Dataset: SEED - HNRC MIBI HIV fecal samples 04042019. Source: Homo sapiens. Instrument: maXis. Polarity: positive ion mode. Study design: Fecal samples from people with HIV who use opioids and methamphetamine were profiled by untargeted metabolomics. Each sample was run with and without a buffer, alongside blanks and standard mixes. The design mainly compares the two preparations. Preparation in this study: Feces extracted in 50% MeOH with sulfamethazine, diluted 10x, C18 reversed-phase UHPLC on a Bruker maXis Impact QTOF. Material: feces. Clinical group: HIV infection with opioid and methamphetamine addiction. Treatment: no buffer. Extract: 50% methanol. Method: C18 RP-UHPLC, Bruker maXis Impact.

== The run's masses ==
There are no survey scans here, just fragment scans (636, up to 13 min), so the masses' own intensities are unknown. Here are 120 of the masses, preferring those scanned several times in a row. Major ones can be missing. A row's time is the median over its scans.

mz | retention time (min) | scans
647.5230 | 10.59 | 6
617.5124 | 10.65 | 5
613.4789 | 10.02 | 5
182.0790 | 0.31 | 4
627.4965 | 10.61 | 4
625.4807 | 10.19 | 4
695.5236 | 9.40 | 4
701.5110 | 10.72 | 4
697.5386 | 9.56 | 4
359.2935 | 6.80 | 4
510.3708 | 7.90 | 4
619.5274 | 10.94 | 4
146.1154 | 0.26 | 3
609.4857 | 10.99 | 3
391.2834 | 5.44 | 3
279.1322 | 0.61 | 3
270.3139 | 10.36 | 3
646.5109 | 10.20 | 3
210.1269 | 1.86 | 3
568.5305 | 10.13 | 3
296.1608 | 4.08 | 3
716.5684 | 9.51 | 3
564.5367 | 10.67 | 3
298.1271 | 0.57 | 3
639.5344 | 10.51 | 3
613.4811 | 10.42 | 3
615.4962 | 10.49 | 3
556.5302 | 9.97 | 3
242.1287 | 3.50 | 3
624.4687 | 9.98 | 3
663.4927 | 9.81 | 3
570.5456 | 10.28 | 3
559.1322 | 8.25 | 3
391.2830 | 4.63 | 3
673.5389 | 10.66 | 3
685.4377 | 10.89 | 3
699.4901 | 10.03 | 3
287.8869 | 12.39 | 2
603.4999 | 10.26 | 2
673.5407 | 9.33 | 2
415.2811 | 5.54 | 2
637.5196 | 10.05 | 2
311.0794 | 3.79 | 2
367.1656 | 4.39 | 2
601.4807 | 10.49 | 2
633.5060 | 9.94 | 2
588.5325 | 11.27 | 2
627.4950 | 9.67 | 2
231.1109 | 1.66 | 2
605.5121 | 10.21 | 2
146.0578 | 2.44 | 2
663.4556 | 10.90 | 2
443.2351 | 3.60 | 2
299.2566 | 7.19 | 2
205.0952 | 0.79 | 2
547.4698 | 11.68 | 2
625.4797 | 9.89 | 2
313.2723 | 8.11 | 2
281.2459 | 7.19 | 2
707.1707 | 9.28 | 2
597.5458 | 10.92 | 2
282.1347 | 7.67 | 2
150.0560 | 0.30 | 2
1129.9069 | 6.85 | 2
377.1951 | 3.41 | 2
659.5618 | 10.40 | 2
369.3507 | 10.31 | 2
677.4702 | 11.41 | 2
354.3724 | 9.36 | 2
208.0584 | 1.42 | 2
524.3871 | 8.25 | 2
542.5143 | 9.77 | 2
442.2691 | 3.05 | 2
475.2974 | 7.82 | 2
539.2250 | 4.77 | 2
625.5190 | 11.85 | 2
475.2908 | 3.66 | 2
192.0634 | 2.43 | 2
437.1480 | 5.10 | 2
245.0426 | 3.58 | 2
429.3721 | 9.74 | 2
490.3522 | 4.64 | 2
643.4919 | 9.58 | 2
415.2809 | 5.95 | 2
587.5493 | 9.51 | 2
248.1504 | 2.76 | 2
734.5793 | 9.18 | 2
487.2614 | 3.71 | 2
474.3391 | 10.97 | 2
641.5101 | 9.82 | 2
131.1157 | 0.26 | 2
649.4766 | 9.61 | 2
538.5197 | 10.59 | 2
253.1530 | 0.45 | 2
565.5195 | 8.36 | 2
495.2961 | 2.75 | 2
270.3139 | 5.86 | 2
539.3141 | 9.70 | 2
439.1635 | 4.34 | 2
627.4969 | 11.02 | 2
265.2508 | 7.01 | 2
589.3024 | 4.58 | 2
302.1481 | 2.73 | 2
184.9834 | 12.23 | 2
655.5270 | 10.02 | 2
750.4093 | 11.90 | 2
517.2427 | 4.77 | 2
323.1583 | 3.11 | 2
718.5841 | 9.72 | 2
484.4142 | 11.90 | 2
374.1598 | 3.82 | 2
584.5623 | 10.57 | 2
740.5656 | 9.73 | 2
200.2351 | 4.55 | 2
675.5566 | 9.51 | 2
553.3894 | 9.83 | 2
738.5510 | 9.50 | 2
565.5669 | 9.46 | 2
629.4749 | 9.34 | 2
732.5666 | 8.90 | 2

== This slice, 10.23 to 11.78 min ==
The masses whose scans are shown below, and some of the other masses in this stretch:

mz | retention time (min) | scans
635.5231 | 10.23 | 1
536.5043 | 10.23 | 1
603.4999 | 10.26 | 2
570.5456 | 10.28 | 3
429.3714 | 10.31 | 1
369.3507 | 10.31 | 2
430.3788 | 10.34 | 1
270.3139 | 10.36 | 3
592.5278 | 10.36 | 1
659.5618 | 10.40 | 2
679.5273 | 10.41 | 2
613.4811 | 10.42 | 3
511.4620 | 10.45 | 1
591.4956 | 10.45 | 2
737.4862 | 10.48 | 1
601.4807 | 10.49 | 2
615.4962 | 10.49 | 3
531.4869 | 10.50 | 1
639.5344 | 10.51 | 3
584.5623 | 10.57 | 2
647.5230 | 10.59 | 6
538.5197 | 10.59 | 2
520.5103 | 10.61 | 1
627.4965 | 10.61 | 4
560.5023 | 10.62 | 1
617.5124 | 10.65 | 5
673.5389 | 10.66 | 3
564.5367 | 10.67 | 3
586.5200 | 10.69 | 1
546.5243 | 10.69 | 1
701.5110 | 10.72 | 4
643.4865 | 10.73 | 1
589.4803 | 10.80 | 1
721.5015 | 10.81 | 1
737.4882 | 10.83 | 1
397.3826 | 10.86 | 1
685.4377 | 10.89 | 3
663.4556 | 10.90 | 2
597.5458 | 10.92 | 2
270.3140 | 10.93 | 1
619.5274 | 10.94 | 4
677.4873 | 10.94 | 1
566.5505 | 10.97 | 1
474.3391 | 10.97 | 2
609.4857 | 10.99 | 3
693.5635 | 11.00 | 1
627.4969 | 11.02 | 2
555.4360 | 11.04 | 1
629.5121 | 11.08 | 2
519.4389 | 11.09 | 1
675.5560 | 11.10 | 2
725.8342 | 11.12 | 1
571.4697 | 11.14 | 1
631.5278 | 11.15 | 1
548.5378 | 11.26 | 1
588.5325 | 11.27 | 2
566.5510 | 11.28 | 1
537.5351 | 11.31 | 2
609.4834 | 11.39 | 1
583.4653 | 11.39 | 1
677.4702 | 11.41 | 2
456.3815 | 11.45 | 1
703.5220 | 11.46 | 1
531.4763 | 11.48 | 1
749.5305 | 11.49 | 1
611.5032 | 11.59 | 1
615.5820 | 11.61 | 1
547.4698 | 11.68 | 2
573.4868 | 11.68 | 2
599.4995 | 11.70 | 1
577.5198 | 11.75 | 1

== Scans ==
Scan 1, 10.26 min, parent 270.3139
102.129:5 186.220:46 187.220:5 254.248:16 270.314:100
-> Ion formula C18H40N+; adduct and structure open. Likely class: Organonitrogen compounds. A better scan would help confirm this.
Peak formulas, by exact mass: 186.220 C12H28N+ | 270.314 C18H40N+ (precursor)

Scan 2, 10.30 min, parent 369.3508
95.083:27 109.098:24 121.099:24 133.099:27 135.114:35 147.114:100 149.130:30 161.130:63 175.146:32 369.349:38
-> Ion formula C27H45+; adduct and structure open. Likely class: Steroids and steroid derivatives. Possibly formed in the source.
Peak formulas, by exact mass: 95.083 C7H11+ | 109.098 C8H13+ | 121.099 C9H13+ | 133.099 C10H13+ | 135.114 C10H15+ | 147.114 C11H15+ | 149.130 C11H17+ | 161.130 C12H17+ | 175.146 C13H19+ | 369.349 C27H45+ (precursor)

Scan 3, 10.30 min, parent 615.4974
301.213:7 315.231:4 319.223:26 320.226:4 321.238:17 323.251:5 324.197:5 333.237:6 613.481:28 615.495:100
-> Best ion formula, uncertain: C37H68NaO5+.
Structure candidates for C37H68O5 [M+Na]+, most likely first: CCCCCCC(O)CC=CCCCCCCCC(=O)OC(CC=CCCCCCCCC(=O)OC)CCCCCC, p=7% | 12-[(Z)-12-methoxyoctadec-9-enoyl]oxyoctadec-9-enoic acid, CCCCCCC(CC=CCCCCCCCC(=O)OC(CC=CCCCCCCCC(=O)O)CCCCCC)OC, p=3% | something else, p=90%
Peak formulas, by exact mass: 315.231 C21H31O2+ | 323.251 C18H36NaO3+ | 615.495 C37H68NaO5+ (precursor)

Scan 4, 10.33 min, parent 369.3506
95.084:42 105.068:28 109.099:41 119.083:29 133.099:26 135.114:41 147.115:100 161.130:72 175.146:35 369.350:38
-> Ion formula C27H45+; adduct and structure open. Likely class: Steroids and steroid derivatives. Possibly formed in the source.
Peak formulas, by exact mass: 95.084 C7H11+ | 105.068 C8H9+ | 109.099 C8H13+ | 133.099 C10H13+ | 135.114 C10H15+ | 147.115 C11H15+ | 161.130 C12H17+ | 175.146 C13H19+ | 369.350 C27H45+ (precursor)

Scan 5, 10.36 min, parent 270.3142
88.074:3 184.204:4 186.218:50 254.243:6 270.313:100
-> Ion formula C18H40N+; adduct and structure open.
Peak formulas, by exact mass: 184.204 C12H26N+ | 186.218 C12H28N+ | 270.313 C18H40N+ (precursor)

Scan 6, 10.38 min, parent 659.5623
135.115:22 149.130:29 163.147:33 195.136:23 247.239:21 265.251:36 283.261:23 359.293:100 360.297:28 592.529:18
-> Likely formula C42H74O5 ([M+H]+, ion C42H75O5+). Likely class: Steroids and steroid derivatives.
Peak formulas, by exact mass: 135.115 C10H15+ | 149.130 C11H17+ | 163.147 C12H19+ | 195.136 C12H19O2+ | 247.239 C18H31+ | 265.251 C18H33O+ | 283.261 C18H35O2+ | 359.293 C24H39O2+

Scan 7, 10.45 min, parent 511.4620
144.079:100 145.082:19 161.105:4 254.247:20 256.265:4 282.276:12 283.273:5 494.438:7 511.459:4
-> Likely tryptamine-C24:0, CCCCCCCCCCCCCCCCCCCCCCCC(=O)NCCc1c[nH]c2ccccc12 or a close isomer (C34H58N2O, [M+H]+). Likely class: Indoles and derivatives.
Peak formulas, by exact mass: 144.079 C10H10N+ | 254.247 C16H32NO+ | 282.276 C18H36NO+ | 283.273 C17H35N2O+ | 511.459 C34H59N2O+ (precursor)

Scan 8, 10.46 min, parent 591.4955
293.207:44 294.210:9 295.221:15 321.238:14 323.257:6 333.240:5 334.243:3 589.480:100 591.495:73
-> Ion formula C35H68NaO5+; adduct and structure open. A better scan would help confirm this.

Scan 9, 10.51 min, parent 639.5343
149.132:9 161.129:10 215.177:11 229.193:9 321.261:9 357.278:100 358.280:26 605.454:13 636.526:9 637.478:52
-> Best ion formula, uncertain: C42H71O4+.
Peak formulas, by exact mass: 149.132 C11H17+ | 161.129 C12H17+ | 215.177 C16H23+ | 229.193 C17H25+ | 357.278 C24H37O2+

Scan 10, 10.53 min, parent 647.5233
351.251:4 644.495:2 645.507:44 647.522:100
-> Reads as inorganic or metal-containing ion. A better scan would help confirm this.

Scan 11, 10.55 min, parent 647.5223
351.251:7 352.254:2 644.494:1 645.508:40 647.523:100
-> Reads as inorganic or metal-containing ion. A better scan would help confirm this.

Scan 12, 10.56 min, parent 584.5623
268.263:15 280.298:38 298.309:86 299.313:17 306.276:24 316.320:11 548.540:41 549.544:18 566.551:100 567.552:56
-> Ion formula C36H74NO4+; adduct and structure open. Likely class: Sphingolipids.
Peak formulas, by exact mass: 268.263 C17H34NO+ | 280.298 C19H38N+ | 298.309 C19H40NO+ | 306.276 C20H36NO+ | 316.320 C19H42NO2+

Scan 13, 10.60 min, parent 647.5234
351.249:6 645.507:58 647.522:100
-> Reads as inorganic or metal-containing ion. A better scan would help confirm this.

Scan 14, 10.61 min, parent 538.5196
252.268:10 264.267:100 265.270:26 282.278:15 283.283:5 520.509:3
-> Fragments are those of a ceramide. Mass fits Cer 18:1;O2/16:0, C34H67NO3, as [M+H]+.
Peak formulas, by exact mass: 264.267 C18H34N+ | 282.278 C18H36NO+

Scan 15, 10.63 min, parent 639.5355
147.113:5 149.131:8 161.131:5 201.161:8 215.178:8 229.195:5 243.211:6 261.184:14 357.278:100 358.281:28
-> Best ion formula, uncertain: C42H71O4+. Likely class: Steroids and steroid derivatives.
Peak formulas, by exact mass: 149.131 C11H17+ | 161.131 C12H17+ | 201.161 C15H21+ | 215.178 C16H23+ | 261.184 C17H25O2+ | 357.278 C24H37O2+

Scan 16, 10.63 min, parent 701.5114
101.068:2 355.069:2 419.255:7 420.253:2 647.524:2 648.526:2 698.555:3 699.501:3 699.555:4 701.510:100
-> Best ion formula, uncertain: C44H70NaO5+. Another ion of the same compound would help confirm this.

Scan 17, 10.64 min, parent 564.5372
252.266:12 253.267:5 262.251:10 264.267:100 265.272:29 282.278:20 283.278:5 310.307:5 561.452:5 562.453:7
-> Likely formula C36H69NO3 ([M+H]+, ion C36H70NO3+). Likely class: Sphingolipids.
Peak formulas, by exact mass: 252.266 C17H34N+ | 262.251 C18H32N+ | 264.267 C18H34N+ | 282.278 C18H36NO+ | 310.307 C20H40NO+

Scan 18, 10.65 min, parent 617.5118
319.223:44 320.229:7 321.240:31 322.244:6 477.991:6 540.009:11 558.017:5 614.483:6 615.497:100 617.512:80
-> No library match. Candidate ion formulas, none certain: C39H69O5+, score 0.50. Top candidate: [M+H]+ of C39H68O5. Assuming C39H69O5+: fragments: 321.240 C20H33O3+, 319.223 C20H31O3+.

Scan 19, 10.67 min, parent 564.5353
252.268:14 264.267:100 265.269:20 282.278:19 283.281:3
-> Level 3: Cer 18:1;O2/18:1 | C36H69NO3 | [M+H]+.
Peak formulas, by exact mass: 252.268 C17H34N+ | 264.267 C18H34N+ | 282.278 C18H36NO+

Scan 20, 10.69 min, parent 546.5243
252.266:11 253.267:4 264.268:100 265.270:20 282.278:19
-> Comes out with scan 19, and together they fit one molecule, C36H69NO3, as [M+H]+ there and [M+H-H2O]+ here. The fragments point to ceramide: Cer 18:1;O2/18:1, C36H69NO3, [M+H-H2O]+. Double-bond positions are not determined.
Peak formulas, by exact mass: 252.266 C17H34N+ | 264.268 C18H34N+ | 282.278 C18H36NO+

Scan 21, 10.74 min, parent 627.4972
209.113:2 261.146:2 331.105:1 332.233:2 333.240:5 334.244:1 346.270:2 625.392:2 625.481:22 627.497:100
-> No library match. Candidate ion formulas, none certain: C40H67O5+, score 0.32.

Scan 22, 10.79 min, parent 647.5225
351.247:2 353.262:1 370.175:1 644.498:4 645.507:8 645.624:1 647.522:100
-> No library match. Candidate ion formulas, none certain: C40H71O6+, score 0.21.

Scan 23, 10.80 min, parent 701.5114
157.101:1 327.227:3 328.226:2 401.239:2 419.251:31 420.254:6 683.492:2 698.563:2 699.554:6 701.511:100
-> Best ion formula, uncertain: C44H70NaO5+. A better scan would help confirm this.
Peak formulas, by exact mass: 157.101 C12H13+ | 401.239 C26H34NaO2+ | 683.492 C44H68NaO4+ | 701.511 C44H70NaO5+ (precursor)

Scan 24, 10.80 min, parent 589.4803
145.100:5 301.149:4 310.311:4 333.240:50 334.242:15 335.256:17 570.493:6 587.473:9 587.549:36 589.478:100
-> Likely formula C35H66O5 ([M+Na]+, ion C35H66NaO5+).

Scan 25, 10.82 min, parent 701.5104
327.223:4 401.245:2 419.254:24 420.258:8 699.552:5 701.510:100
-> Best ion formula, uncertain: C44H70NaO5+. A better scan would help confirm this.
Peak formulas, by exact mass: 327.223 C20H32NaO2+ | 701.510 C44H70NaO5+ (precursor)

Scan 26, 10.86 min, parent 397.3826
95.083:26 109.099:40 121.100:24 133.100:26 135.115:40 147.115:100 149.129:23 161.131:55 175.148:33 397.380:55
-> Ion formula C29H49+; adduct and structure open. Likely class: Steroids and steroid derivatives.
Structure candidates for C29H52O2 [M+H-2H2O]+, most likely first: CCC(CCC(C)C1CCC2C3CCC4CC(O)CCC4(C)C3CC(O)C12C)C(C)C, p=6% | Stigmastane-3,6-diol, CCC(CCC(C)C1CCC2C3CC(O)C4CC(O)CCC4(C)C3CCC12C)C(C)C, p=5% | something else, p=89%
Peak formulas, by exact mass: 95.083 C7H11+ | 109.099 C8H13+ | 121.100 C9H13+ | 133.100 C10H13+ | 135.115 C10H15+ | 147.115 C11H15+ | 149.129 C11H17+ | 161.131 C12H17+ | 397.380 C29H49+ (precursor)

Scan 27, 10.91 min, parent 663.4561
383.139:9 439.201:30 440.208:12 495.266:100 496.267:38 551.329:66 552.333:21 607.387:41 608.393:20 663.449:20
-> Likely Tris(2,4-di-tert-butylphenyl)phosphate, CC(C)(C)c1ccc(OP(=O)(Oc2ccc(C(C)(C)C)cc2C(C)(C)C)Oc2ccc(C(C)(C)C)cc2C(C)(C)C)c(C(C)(C)C)c1 (C42H63O4P, [M+H]+).

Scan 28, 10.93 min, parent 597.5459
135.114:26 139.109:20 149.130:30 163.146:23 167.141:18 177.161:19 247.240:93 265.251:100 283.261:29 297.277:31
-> Likely formula C37H72O5 ([M+H]+, ion C37H73O5+).
Structure candidates for C37H72O5 [M+H]+, most likely first: (18-methoxy-18-oxooctadecan-7-yl) 12-hydroxyoctadecanoate, CCCCCCC(O)CCCCCCCCCCC(=O)OC(CCCCCC)CCCCCCCCCCC(=O)OC, p=26% | something else, p=74%
Peak formulas, by exact mass: 135.114 C10H15+ | 139.109 C9H15O+ | 149.130 C11H17+ | 163.146 C12H19+ | 167.141 C11H19O+ | 177.161 C13H21+ | 247.240 C18H31+ | 265.251 C18H33O+ | 283.261 C18H35O2+ | 297.277 C19H37O2+

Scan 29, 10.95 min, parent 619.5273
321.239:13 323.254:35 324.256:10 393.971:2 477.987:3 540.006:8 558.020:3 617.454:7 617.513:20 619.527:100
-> Elutes with scan 28, and the two masses fit one molecule, C37H72O5, as [M+H]+ there and [M+Na]+ here. Going by this scan only: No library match. Candidate ion formulas, none certain: C39H71O5+, score 0.38.

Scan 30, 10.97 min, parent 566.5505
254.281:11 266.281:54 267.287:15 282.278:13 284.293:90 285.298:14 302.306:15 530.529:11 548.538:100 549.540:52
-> A weak lead: Cer 36:1;O2, C36H71NO3, [M+H]+.
Peak formulas, by exact mass: 254.281 C17H36N+ | 266.281 C18H36N+ | 282.278 C18H36NO+ | 284.293 C18H38NO+ | 548.538 C36H70NO2+

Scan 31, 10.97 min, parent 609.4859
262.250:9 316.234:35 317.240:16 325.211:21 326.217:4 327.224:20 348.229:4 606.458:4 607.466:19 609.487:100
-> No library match. Candidate ion formulas, none certain: C32H69N2O6S+, score 0.15.

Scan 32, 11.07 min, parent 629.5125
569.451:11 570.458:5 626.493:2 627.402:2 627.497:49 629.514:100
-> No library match. Candidate ion formulas, none certain: C40H69O5+, score 0.39.

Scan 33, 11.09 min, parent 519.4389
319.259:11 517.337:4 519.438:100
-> Likely formula C31H60O4 ([M+Na]+, ion C31H60NaO4+). Likely class: Fatty Acyls. Another ion of the same compound would help confirm this.
Peak formulas, by exact mass: 319.259 C19H36NaO2+ | 519.438 C31H60NaO4+ (precursor)

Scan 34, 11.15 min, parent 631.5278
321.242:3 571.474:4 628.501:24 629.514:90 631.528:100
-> Best ion formula, uncertain: C40H71O5+. A better scan would help confirm this.

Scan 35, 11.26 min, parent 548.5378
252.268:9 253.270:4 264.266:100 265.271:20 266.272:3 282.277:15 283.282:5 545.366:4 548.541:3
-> The fragments point to ceramide: Cer 18:1;O2/18:0, C36H71NO3, [M+H-H2O]+.
Peak formulas, by exact mass: 264.266 C18H34N+ | 282.277 C18H36NO+

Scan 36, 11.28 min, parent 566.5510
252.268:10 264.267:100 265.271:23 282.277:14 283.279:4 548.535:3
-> Comes out with scan 35, and the two masses fit one molecule, C36H71NO3, as [M+H-H2O]+ there and [M+H]+ here. The fragments point to ceramide: Cer 18:1;O2/18:0, C36H71NO3, [M+H]+.
Peak formulas, by exact mass: 252.268 C17H34N+ | 264.267 C18H34N+ | 282.277 C18H36NO+

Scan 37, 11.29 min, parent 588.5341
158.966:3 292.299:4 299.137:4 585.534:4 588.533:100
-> Reads as inorganic or metal-containing ion. A better scan would help confirm this.

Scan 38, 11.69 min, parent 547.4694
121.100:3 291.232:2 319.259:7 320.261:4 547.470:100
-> Best ion formula, uncertain: C35H63O4+.
Peak formulas, by exact mass: 121.100 C9H13+ | 319.259 C21H35O2+ | 547.470 C35H63O4+ (precursor)

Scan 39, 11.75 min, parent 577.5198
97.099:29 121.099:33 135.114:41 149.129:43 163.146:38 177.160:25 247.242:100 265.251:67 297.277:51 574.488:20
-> Ion formula C37H69O4+; adduct and structure open. Likely class: Fatty Acyls.
Peak formulas, by exact mass: 97.099 C7H13+ | 121.099 C9H13+ | 135.114 C10H15+ | 163.146 C12H19+ | 177.160 C13H21+ | 265.251 C18H33O+ | 297.277 C19H37O2+

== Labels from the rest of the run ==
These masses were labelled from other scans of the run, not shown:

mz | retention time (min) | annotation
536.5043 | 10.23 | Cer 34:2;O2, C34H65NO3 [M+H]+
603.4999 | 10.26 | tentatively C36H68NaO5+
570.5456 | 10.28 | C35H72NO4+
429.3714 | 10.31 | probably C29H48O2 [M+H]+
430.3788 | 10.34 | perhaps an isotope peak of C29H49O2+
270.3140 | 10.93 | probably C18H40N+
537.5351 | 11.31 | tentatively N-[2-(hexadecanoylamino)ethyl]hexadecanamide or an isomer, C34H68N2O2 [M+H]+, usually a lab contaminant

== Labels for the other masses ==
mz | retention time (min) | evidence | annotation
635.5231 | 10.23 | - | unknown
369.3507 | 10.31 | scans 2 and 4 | C27H45+
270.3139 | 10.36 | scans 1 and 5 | probably C18H40N+
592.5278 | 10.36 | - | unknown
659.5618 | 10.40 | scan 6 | probably C42H74O5 [M+H]+
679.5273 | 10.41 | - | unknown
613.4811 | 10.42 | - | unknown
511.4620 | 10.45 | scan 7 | likely tryptamine-C24:0 or an isomer, C34H58N2O [M+H]+
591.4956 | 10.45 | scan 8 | probably C35H68NaO5+
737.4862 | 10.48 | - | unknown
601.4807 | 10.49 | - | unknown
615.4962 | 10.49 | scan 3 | tentatively C37H68NaO5+
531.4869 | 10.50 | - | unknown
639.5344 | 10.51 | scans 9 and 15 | tentatively C42H71O4+
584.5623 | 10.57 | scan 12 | C36H74NO4+
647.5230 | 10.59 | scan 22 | unknown
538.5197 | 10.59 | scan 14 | Cer 18:1;O2/16:0, C34H67NO3 [M+H]+
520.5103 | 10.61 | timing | probably [M+H-H2O]+ of the molecule that gives 538.5197 (Cer 18:1;O2/16:0)
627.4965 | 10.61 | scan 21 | unknown
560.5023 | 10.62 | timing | probably [M+Na]+ of the molecule that gives 538.5197 (Cer 18:1;O2/16:0)
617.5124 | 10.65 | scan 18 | unknown
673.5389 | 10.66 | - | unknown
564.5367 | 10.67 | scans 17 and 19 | Cer 18:1;O2/18:1, C36H69NO3 [M+H]+
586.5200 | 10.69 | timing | probably [M+Na]+ of the molecule that gives 564.5367 (Cer 18:1;O2/18:1)
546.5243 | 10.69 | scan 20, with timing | probably [M+H-H2O]+ of the molecule that gives 564.5367 (Cer 18:1;O2/18:1)
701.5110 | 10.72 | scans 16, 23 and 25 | tentatively C44H70NaO5+
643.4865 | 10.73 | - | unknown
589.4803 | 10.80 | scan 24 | probably C35H66O5 [M+Na]+
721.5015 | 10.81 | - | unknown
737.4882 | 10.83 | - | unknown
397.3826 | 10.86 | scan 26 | C29H49+
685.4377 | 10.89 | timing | probably [M+Na]+ of the molecule that gives 663.4556 (likely Tris(2,4-di-tert-butylphenyl)phosphate), usually a lab contaminant
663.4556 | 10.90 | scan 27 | likely Tris(2,4-di-tert-butylphenyl)phosphate, C42H63O4P [M+H]+, usually a lab contaminant
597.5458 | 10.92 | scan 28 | probably C37H72O5 [M+H]+
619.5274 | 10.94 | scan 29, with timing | probably [M+Na]+ of the molecule that gives 597.5458 (C37H72O5)
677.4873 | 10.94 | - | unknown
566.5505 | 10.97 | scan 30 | tentatively Cer 36:1;O2, C36H71NO3 [M+H]+
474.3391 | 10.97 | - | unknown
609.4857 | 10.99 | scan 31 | unknown
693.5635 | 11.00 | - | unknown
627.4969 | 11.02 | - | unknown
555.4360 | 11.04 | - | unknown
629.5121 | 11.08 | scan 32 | unknown
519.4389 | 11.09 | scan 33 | probably C31H60O4 [M+Na]+
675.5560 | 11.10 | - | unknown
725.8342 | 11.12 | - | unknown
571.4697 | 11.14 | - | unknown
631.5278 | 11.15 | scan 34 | tentatively C40H71O5+
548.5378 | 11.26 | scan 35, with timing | probably [M+H-H2O]+ of the molecule that gives 566.5510 (Cer 18:1;O2/18:0)
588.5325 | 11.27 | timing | probably [M+Na]+ of the molecule that gives 566.5510 (Cer 18:1;O2/18:0)
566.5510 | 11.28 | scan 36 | Cer 18:1;O2/18:0, C36H71NO3 [M+H]+
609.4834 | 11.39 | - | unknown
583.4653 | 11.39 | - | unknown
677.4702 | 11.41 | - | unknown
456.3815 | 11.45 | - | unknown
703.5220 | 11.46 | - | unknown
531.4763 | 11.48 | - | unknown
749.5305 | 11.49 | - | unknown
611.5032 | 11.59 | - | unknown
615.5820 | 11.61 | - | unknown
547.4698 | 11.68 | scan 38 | tentatively C35H63O4+
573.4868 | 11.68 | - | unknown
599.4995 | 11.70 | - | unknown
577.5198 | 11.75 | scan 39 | C37H69O4+

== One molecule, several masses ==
- At 10.59 min, 3 masses probably come from one molecule, Cer 18:1;O2/16:0 (C34H67NO3): 538.5197 [M+H]+, 560.5023 [M+Na]+ and 520.5103 [M+H-H2O]+.
- At 10.67 min, 3 masses probably come from one molecule, Cer 18:1;O2/18:1 (C36H69NO3): 564.5367 [M+H]+, 586.5200 [M+Na]+ and 546.5243 [M+H-H2O]+.
- At 10.90 min, 2 masses probably come from one molecule, likely Tris(2,4-di-tert-butylphenyl)phosphate (C42H63O4P), usually a lab contaminant: 663.4556 [M+H]+ and 685.4377 [M+Na]+.
- At 10.92 min, 2 masses probably come from one molecule, C37H72O5: 597.5458 [M+H]+ and 619.5274 [M+Na]+.
- At 11.28 min, 3 masses probably come from one molecule, Cer 18:1;O2/18:0 (C36H71NO3): 566.5510 [M+H]+, 588.5325 [M+Na]+ and 548.5378 [M+H-H2O]+.